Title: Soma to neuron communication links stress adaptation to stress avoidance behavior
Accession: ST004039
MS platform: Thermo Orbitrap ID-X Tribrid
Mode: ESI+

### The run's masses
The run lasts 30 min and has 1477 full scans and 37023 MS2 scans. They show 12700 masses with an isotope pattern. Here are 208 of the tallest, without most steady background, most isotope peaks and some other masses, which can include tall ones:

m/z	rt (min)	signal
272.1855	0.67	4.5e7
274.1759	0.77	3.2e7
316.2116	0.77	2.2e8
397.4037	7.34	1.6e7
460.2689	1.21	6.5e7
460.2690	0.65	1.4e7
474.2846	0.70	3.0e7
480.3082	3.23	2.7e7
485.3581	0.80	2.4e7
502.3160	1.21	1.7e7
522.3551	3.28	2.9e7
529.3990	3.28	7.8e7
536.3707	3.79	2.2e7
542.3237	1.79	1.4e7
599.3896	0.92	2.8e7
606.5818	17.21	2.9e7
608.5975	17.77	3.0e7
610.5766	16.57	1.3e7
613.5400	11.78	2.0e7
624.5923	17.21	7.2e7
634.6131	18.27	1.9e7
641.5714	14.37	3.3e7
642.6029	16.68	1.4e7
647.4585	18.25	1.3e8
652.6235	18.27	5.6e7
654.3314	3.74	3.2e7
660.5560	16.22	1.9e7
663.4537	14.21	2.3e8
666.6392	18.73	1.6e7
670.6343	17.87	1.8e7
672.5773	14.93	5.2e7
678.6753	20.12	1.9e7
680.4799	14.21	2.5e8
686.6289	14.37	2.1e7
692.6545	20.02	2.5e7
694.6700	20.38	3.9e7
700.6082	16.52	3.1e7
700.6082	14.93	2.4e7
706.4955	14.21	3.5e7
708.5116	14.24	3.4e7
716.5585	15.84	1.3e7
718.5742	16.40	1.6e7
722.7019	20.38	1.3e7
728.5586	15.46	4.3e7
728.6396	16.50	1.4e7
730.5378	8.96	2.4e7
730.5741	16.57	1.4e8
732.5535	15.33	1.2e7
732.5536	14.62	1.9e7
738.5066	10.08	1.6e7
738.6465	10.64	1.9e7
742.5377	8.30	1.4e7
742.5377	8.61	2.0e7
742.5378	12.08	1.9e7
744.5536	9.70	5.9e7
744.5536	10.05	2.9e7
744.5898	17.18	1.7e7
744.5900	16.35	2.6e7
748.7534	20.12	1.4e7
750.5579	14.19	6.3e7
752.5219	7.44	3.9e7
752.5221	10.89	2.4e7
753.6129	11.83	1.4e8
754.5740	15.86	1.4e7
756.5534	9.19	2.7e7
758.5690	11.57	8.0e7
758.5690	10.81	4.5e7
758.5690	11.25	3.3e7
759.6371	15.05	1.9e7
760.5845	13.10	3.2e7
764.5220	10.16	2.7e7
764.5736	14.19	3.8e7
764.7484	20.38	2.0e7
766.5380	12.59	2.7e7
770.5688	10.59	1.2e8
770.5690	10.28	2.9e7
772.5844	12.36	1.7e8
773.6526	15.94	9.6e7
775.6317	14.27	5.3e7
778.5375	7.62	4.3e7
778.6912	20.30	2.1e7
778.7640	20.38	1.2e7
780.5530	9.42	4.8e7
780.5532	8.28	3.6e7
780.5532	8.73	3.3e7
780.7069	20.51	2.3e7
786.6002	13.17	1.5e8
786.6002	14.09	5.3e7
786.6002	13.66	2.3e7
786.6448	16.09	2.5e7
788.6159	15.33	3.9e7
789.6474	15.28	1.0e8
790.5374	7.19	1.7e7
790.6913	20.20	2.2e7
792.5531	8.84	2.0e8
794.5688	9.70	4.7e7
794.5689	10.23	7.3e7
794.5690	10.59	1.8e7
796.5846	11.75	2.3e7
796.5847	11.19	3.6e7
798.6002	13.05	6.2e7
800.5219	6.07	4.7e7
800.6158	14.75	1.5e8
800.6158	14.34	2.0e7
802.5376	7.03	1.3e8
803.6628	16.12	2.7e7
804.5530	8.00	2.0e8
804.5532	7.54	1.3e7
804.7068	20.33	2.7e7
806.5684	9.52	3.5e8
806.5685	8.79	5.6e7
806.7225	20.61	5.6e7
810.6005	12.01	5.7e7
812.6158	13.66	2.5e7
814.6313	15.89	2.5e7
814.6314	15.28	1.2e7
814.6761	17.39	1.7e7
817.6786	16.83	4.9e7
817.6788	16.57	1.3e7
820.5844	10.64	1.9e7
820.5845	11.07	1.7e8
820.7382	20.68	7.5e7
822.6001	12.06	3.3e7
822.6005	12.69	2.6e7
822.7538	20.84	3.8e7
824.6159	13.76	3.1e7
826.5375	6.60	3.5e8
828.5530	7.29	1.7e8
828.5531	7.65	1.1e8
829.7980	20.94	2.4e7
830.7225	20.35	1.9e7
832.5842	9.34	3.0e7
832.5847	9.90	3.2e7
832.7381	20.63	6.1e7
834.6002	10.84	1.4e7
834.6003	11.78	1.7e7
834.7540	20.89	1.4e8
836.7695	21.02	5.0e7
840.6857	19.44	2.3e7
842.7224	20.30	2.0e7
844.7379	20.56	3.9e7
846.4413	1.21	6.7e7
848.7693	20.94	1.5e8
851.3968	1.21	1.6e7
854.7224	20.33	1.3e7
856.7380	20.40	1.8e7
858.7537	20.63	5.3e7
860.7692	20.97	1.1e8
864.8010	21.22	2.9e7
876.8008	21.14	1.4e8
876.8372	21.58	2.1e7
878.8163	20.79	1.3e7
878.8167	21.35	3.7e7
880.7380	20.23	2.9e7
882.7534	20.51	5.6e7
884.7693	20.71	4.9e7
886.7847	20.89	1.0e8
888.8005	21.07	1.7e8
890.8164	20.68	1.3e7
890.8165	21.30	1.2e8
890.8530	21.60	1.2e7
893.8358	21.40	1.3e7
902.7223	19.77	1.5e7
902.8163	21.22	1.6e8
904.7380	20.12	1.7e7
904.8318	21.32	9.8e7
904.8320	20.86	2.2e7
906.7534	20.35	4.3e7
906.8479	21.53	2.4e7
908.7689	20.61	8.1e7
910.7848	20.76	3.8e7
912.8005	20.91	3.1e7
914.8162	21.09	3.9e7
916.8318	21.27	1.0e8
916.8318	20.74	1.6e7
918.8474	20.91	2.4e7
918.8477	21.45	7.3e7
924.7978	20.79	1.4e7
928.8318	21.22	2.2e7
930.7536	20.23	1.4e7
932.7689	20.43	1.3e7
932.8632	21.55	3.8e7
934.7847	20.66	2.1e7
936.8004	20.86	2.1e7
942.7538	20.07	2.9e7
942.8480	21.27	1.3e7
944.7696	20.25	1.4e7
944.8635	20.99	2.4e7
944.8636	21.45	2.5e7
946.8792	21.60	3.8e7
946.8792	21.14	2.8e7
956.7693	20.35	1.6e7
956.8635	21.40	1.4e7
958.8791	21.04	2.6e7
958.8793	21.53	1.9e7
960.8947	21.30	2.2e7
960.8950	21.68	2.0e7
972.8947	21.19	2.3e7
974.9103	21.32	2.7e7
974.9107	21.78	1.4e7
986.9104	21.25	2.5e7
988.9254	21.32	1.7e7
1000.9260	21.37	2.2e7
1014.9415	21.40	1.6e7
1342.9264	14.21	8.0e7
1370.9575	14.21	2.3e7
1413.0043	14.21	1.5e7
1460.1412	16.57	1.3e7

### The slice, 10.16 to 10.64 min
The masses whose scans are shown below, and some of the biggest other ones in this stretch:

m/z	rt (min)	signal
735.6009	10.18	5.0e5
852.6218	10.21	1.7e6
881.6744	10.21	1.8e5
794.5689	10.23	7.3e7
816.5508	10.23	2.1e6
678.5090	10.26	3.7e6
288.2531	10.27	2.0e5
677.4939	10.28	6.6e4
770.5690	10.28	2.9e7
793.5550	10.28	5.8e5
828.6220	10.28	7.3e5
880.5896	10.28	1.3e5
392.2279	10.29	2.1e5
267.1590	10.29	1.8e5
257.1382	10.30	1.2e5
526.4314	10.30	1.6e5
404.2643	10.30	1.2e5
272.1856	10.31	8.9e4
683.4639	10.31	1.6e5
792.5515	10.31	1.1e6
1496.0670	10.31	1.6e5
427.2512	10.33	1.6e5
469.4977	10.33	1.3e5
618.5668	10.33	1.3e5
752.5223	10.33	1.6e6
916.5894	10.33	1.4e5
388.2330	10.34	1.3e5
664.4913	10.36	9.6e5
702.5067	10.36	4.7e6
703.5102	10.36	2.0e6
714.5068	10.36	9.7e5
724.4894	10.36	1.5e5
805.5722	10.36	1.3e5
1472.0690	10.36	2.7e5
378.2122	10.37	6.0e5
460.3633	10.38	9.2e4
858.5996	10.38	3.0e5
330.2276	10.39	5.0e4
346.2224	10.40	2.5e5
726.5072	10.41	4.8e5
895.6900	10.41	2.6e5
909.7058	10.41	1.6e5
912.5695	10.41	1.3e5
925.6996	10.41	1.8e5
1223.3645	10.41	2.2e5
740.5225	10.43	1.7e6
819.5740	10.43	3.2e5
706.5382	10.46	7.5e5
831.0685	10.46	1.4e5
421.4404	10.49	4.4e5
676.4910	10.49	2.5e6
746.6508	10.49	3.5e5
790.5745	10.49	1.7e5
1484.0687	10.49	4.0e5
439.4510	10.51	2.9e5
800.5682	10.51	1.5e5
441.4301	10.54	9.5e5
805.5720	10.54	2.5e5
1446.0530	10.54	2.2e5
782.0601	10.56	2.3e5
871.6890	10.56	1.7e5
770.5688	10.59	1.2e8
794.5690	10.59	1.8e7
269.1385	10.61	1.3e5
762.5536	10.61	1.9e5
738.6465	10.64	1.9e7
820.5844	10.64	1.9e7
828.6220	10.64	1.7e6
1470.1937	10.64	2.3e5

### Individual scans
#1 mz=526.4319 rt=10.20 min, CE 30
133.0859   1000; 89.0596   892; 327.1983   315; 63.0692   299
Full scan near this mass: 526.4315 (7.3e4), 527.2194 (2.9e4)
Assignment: Likely formula C27H56O8 ([M+NH4]+, ion C27H60NO8+). (p = 0.86). Class: Organooxygen compounds. A better scan would help confirm this.
Chance of each structure for C27H56O8 [M+NH4]+: CCCCCCCCCCCCCOCCOCCOCCOCCOCCOCCOCCO: 0.22 | CC(C)CCCCCCCCCCOCCOCCOCCOCCOCCOCCOCCO: 0.06 | CCCCCCCCCCCC(C)OCCOCCOCCOCCOCCOCCOCCO (in silico): 0.03 | none of these: 0.69

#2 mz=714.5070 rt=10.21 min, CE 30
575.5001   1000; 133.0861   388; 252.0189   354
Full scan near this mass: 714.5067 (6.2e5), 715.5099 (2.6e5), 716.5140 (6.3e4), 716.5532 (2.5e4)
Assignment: Composition C39H73NO8P+; not identified further. A better scan would help confirm this.

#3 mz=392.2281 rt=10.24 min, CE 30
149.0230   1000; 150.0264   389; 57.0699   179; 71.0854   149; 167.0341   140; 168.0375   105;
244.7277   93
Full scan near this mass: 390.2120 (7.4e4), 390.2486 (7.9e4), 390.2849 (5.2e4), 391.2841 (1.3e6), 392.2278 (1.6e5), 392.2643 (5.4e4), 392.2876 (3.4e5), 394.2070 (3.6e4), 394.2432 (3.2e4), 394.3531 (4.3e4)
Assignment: Tentative composition C18H34NO8+. This spectrum alone may not be enough to confirm it. (p = 0.66) The spectrum may be mixed.
Peak assignments: 57.0699 = C4H9+ | 71.0854 = C5H11+ | 149.0230 = C8H5O3+ | 167.0341 = C8H7O4+

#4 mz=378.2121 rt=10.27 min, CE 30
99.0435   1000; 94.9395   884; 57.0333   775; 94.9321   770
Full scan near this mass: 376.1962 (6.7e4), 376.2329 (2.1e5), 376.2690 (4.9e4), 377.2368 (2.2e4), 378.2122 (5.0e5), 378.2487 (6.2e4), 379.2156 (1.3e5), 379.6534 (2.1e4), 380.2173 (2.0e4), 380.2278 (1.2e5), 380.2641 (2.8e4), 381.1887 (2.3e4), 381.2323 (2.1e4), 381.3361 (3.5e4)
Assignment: Likely formula C17H28O8 ([M+NH4]+, ion C17H32NO8+). A better scan would help confirm this. (p = 0.86).
Peak assignments: 57.0333 = C3H5O+ | 99.0435 = C5H7O2+
Chance of each structure for C17H28O8 [M+NH4]+: C(OCC(COCC1CO1)(COCC1CO1)COCC1CO1)C1CO1: 0.34 | CCC(=O)OCC(COC(=O)CC)(COC(=O)CC)COC(=O)CC: 0.05 | none of these: 0.61

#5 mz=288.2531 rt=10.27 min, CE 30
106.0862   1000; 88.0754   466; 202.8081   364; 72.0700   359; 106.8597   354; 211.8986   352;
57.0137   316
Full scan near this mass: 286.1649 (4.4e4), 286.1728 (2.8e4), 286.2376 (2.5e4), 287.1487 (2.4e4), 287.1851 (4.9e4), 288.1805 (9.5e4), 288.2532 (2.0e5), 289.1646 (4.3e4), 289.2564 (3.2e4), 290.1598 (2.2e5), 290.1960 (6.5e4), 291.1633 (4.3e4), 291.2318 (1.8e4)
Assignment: Tentatively Lauryl diethanolamide, CCCCCCCCCCCC(=O)N(CCO)CCO or a related isomer (C16H33NO3, [M+H]+). Some main peaks are unassigned, so the spectrum may be mixed.

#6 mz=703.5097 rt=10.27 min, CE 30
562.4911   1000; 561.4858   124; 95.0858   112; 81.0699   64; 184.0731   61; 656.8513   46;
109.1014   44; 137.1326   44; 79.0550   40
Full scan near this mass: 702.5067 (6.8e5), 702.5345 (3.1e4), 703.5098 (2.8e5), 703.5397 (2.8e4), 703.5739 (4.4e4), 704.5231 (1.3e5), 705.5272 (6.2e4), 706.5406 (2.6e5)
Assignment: Composition C38H73NO8P+; not identified further. What was isolated is the M+1 isotope of that ion.

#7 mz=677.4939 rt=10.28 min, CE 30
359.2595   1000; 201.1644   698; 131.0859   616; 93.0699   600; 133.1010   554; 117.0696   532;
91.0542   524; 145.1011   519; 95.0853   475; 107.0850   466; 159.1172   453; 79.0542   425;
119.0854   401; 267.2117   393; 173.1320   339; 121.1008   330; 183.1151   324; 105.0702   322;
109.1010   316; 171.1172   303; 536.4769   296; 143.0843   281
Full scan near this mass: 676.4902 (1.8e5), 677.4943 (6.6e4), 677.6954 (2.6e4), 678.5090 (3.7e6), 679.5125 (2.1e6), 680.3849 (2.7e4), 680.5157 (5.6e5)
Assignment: A weak lead: PE 31:1, C36H70NO8P, [M+H]+. What was isolated is the M+1 isotope of that ion. (p = 0.69)

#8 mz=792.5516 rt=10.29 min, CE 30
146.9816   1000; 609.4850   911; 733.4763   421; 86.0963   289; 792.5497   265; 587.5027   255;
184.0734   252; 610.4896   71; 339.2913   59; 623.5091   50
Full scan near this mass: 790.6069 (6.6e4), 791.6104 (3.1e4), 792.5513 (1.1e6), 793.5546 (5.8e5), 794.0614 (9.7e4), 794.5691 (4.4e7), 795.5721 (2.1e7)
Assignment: Tentative composition C43H80NNaO8P+. (p = 0.57).
Peak assignments: 86.0963 = C5H12N+ | 146.9816 = C2H5NaO4P+ | 587.5027 = C38H67O4+ | 733.4763 = C40H71NaO8P+ loss of C3H9N | 792.5497 = C43H80NNaO8P+ (precursor)

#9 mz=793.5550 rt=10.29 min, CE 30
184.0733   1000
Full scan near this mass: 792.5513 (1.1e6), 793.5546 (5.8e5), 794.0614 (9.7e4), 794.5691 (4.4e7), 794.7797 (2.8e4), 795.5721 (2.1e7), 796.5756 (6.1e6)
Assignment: Tentative composition C45H79NO8P+. What was isolated is the M+1 isotope of that ion. (p = 0.76)

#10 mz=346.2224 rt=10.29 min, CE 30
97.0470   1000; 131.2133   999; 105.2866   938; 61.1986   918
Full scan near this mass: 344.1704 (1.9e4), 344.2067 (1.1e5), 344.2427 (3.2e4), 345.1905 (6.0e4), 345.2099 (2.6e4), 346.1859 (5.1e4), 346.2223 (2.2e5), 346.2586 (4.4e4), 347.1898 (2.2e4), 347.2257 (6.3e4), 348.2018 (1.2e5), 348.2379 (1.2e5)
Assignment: Tentative composition C17H32NO6+. A better scan would help confirm this. Some main peaks are unassigned, so the spectrum may be mixed.

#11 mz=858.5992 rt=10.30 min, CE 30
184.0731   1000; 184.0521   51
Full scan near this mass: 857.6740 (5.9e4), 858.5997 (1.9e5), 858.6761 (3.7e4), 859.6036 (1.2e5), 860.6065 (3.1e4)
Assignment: Likely formula C50H84NO8P ([M+H]+, ion C50H85NO8P+). (p = 0.90).
Peak assignments: 184.0731 = C5H15NO4P+

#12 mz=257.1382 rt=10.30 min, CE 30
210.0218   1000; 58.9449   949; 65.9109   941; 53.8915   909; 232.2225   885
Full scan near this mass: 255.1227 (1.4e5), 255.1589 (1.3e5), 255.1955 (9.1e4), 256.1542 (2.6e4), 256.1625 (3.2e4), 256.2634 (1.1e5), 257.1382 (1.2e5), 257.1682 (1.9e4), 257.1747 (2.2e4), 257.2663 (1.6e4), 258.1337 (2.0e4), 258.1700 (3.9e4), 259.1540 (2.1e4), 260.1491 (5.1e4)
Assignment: Tentative composition C13H21O5+. This ion alone may not settle the call. Some main peaks are unassigned, so the spectrum may be mixed.

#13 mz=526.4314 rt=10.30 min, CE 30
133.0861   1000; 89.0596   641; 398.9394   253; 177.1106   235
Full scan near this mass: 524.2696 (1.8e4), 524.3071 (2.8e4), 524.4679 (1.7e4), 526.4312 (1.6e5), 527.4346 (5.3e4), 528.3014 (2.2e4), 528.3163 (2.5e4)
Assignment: Tentative composition C27H60NO8+. A better scan would help confirm this. (p = 0.83)

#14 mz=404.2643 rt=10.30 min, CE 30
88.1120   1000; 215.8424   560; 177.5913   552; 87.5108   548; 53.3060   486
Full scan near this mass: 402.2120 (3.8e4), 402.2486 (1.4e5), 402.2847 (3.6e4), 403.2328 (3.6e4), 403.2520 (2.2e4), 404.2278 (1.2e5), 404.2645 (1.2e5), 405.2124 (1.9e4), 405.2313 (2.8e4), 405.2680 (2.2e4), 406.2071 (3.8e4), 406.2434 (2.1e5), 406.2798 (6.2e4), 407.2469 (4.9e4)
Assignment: Tentative composition C20H38NO7+. This ion alone may not settle the call. Some main peaks are unassigned, so the spectrum may be mixed. The spectrum may be mixed.

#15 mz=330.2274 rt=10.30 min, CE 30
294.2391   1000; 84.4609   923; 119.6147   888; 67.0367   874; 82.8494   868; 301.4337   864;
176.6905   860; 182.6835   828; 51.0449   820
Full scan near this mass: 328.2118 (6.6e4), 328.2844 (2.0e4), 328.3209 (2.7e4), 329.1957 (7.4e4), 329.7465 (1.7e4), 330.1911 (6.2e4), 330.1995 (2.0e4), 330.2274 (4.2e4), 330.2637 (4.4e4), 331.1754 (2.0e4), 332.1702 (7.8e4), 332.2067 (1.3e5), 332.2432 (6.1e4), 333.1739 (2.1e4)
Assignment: Tentative composition C17H32NO5+. A better scan would help confirm this. Some main peaks are unassigned, so the spectrum may be mixed. The spectrum may be mixed.

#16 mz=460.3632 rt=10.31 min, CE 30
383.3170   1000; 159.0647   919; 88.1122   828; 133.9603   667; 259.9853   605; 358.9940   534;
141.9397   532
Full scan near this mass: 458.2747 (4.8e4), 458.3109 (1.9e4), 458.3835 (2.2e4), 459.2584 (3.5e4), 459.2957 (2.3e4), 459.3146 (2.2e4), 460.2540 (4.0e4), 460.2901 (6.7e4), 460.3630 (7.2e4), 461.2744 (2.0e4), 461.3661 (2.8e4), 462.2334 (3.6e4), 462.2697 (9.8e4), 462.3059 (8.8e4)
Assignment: Composition C25H50NO6+; not identified further. A better scan would help confirm this. The spectrum may be mixed.

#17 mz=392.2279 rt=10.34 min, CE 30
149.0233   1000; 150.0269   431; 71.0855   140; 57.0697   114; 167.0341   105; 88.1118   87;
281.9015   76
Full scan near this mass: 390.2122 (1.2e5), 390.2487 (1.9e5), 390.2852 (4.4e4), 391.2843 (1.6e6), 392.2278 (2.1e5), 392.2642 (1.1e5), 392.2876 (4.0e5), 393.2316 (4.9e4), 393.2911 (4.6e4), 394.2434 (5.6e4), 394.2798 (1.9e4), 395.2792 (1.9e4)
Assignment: Tentative composition C18H34NO8+. This spectrum alone may not be enough to confirm it. (p = 0.73) The spectrum may be mixed.
Peak assignments: 57.0697 = C4H9+ | 71.0855 = C5H11+ | 149.0233 = C8H5O3+ | 167.0341 = C8H7O4+

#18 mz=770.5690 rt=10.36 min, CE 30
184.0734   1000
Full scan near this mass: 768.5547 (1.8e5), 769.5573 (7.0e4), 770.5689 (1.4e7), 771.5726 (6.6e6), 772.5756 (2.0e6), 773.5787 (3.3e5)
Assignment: Likely formula C43H80NO8P ([M+H]+, ion C43H81NO8P+). (p = 0.98).
Peak assignments: 184.0734 = C5H15NO4P+

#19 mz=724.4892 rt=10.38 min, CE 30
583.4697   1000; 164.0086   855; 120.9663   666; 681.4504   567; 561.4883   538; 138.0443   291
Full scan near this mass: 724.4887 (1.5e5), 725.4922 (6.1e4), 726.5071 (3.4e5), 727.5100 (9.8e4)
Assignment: Likely formula C38H72NO8P ([M+Na]+, ion C38H72NNaO8P+). (p = 0.95).
Peak assignments: 164.0086 = C2H8NNaO4P+

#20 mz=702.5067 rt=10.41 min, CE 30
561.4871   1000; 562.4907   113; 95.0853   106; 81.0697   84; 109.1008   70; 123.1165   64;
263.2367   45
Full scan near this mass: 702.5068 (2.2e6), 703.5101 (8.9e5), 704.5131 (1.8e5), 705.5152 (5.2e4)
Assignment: Appears at about the same time as scan 19, and together they fit one molecule, C38H72NO8P, as [M+Na]+ there and [M+H]+ here. Lipid: PE 33:2 (C38H72NO8P, [M+H]+). Sum composition; the individual chains are not resolved.
Peak assignments: 81.0697 = C6H9+ | 95.0853 = C7H11+ | 109.1008 = C8H13+ | 123.1165 = C9H15+ | 263.2367 = C18H31O+ | 561.4871 = C36H65O4+

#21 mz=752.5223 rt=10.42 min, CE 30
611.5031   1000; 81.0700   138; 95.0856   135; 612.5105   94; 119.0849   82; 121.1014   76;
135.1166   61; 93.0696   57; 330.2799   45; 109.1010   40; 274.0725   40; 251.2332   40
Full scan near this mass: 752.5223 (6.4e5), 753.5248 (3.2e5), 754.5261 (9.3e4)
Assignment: Level 3: PE 37:5 | C42H74NO8P | [M+H]+. Only the total of carbons and double bonds is known.
Peak assignments: 81.0700 = C6H9+ | 93.0696 = C7H9+ | 95.0856 = C7H11+ | 109.1010 = C8H13+ | 119.0849 = C9H11+ | 121.1014 = C9H13+ | 135.1166 = C10H15+ | 611.5031 = C40H67O4+ | 612.5105 = C36H71NO4P+

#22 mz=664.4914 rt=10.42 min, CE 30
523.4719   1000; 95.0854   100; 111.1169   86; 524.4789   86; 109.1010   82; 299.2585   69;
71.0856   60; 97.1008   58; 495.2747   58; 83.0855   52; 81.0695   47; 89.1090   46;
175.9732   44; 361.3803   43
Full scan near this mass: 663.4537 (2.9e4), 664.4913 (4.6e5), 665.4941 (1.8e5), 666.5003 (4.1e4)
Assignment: [M+H]+ of PE 30:0, C35H70NO8P (rule-based lipid annotation). Only the total of carbons and double bonds is known.
Peak assignments: 71.0856 = C5H11+ | 81.0695 = C6H9+ | 83.0855 = C6H11+ | 95.0854 = C7H11+ | 97.1008 = C7H13+ | 109.1010 = C8H13+ | 111.1169 = C8H15+ | 175.9732 = C4H3NO5P+ | 523.4719 = C33H63O4+

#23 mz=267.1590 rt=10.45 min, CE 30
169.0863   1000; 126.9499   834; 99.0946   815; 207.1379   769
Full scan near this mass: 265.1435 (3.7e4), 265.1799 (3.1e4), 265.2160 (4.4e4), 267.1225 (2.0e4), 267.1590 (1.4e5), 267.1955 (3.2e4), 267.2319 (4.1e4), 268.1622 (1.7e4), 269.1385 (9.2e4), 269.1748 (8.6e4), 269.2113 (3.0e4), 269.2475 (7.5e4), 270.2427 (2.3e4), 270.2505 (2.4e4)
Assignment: Composition C15H23O4+; not identified further. (p = 1.00).
Peak assignments: 169.0863 = C9H13O3+ loss of C6H10O | 207.1379 = C13H19O2+ loss of C2H4O2

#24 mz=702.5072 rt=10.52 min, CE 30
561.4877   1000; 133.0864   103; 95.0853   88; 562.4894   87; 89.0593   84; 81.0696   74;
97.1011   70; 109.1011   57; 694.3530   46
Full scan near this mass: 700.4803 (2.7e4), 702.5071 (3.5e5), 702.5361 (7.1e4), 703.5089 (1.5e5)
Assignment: Appears at about the same time as scan 19, and the two masses fit one molecule, C38H72NO8P, as [M+Na]+ there and [M+H]+ here. Level 3: PE 33:2 | C38H72NO8P | [M+H]+.
Peak assignments: 81.0696 = C6H9+ | 95.0853 = C7H11+ | 97.1011 = C7H13+ | 109.1011 = C8H13+ | 561.4877 = C36H65O4+

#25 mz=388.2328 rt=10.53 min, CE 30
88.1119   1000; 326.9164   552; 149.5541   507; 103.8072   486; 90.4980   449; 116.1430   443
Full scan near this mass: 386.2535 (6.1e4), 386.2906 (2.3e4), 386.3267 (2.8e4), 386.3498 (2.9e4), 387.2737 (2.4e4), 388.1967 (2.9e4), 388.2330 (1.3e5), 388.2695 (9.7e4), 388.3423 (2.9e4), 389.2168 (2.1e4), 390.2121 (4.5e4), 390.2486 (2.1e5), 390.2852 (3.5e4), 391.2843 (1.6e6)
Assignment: Tentative composition C19H34NO7+. This ion alone may not settle the call. Some main peaks are unassigned, so the spectrum may be mixed. The spectrum may be mixed.

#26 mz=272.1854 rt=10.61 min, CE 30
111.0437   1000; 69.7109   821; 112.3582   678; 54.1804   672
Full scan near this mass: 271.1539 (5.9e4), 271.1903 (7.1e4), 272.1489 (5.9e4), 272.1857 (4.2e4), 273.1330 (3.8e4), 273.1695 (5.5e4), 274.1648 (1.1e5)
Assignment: Tentative composition C14H26NO4+. A better scan would help confirm this. Some main peaks are unassigned, so the spectrum may be mixed. The spectrum may be mixed.

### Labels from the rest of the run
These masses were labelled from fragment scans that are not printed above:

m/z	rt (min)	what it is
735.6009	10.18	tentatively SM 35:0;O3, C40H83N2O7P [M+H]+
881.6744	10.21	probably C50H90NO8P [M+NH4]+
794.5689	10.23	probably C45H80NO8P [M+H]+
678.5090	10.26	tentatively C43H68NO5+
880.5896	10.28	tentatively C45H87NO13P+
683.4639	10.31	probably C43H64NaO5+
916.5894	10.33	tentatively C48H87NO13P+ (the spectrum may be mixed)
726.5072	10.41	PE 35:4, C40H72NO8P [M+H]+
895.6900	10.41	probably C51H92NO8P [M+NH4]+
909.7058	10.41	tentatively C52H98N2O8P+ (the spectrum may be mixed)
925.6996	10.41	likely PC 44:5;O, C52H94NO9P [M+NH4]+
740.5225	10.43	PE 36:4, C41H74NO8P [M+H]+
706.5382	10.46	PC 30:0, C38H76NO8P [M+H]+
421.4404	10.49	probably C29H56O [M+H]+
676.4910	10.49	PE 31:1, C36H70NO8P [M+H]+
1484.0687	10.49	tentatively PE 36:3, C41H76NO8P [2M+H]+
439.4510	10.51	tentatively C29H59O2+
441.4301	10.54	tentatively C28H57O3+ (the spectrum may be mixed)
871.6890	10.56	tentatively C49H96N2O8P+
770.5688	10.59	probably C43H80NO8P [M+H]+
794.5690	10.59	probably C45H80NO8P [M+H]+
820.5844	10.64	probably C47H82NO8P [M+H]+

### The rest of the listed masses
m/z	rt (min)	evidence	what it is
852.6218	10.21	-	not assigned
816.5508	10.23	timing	probably [M+Na]+ of the molecule that gives 794.5689 (C45H80NO8P)
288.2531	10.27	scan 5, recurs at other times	tentatively Lauryl diethanolamide or an isomer, C16H33NO3 [M+H]+ (the spectrum may be mixed), usually a lab contaminant (perhaps background, or a peak's tail)
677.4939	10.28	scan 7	perhaps an isotope peak of C36H71NO8P+
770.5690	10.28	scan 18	probably C43H80NO8P [M+H]+
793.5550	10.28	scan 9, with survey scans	probably an isotope peak of 792.5515
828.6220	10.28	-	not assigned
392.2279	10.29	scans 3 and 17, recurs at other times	tentatively C18H34NO8+ (the spectrum may be mixed) (perhaps background, or a peak's tail)
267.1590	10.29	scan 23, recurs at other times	C15H23O4+ (perhaps background, or a peak's tail)
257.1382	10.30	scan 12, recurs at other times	tentatively C13H21O5+ (the spectrum may be mixed) (perhaps background, or a peak's tail)
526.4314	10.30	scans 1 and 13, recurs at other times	probably C27H56O8 [M+NH4]+ (perhaps background, or a peak's tail)
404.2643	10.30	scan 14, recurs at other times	tentatively C20H38NO7+ (the spectrum may be mixed) (perhaps background, or a peak's tail)
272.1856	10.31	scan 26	tentatively C14H26NO4+ (the spectrum may be mixed)
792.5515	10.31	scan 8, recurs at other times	tentatively C43H80NNaO8P+ (perhaps background, or a peak's tail)
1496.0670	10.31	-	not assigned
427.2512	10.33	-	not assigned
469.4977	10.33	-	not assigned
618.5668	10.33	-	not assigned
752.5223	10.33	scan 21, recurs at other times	PE 37:5, C42H74NO8P [M+H]+ (perhaps background, or a peak's tail)
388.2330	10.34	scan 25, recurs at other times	tentatively C19H34NO7+ (the spectrum may be mixed) (perhaps background, or a peak's tail)
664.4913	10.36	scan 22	PE 30:0, C35H70NO8P [M+H]+
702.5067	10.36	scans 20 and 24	PE 33:2, C38H72NO8P [M+H]+
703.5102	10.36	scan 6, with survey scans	probably an isotope peak of 702.5067
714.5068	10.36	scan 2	probably C39H73NO8P+
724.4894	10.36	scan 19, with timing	probably [M+Na]+ of the molecule that gives 702.5067 (PE 33:2)
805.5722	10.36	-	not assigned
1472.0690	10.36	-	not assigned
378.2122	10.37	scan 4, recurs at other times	probably C17H28O8 [M+NH4]+ (perhaps background, or a peak's tail)
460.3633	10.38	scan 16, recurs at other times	probably C25H50NO6+ (the spectrum may be mixed) (perhaps background, or a peak's tail)
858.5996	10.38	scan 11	probably C50H84NO8P [M+H]+
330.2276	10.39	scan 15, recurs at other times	tentatively C17H32NO5+ (the spectrum may be mixed) (perhaps background, or a peak's tail)
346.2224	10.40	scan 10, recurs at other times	tentatively C17H32NO6+ (the spectrum may be mixed) (perhaps background, or a peak's tail)
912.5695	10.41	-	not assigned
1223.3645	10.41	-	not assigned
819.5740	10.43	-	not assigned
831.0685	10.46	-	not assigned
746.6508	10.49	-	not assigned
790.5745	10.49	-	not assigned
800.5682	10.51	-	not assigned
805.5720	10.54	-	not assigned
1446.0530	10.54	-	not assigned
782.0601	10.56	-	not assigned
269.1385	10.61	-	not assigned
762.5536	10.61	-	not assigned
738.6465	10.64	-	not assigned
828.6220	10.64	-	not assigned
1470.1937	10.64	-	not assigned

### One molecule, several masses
- At 10.23 min, 2 masses probably come from one molecule, C45H80NO8P: 794.5689 [M+H]+ and 816.5508 [M+Na]+.
- At 10.36 min, 2 masses probably come from one molecule, PE 33:2 (C38H72NO8P): 702.5067 [M+H]+ and 724.4894 [M+Na]+.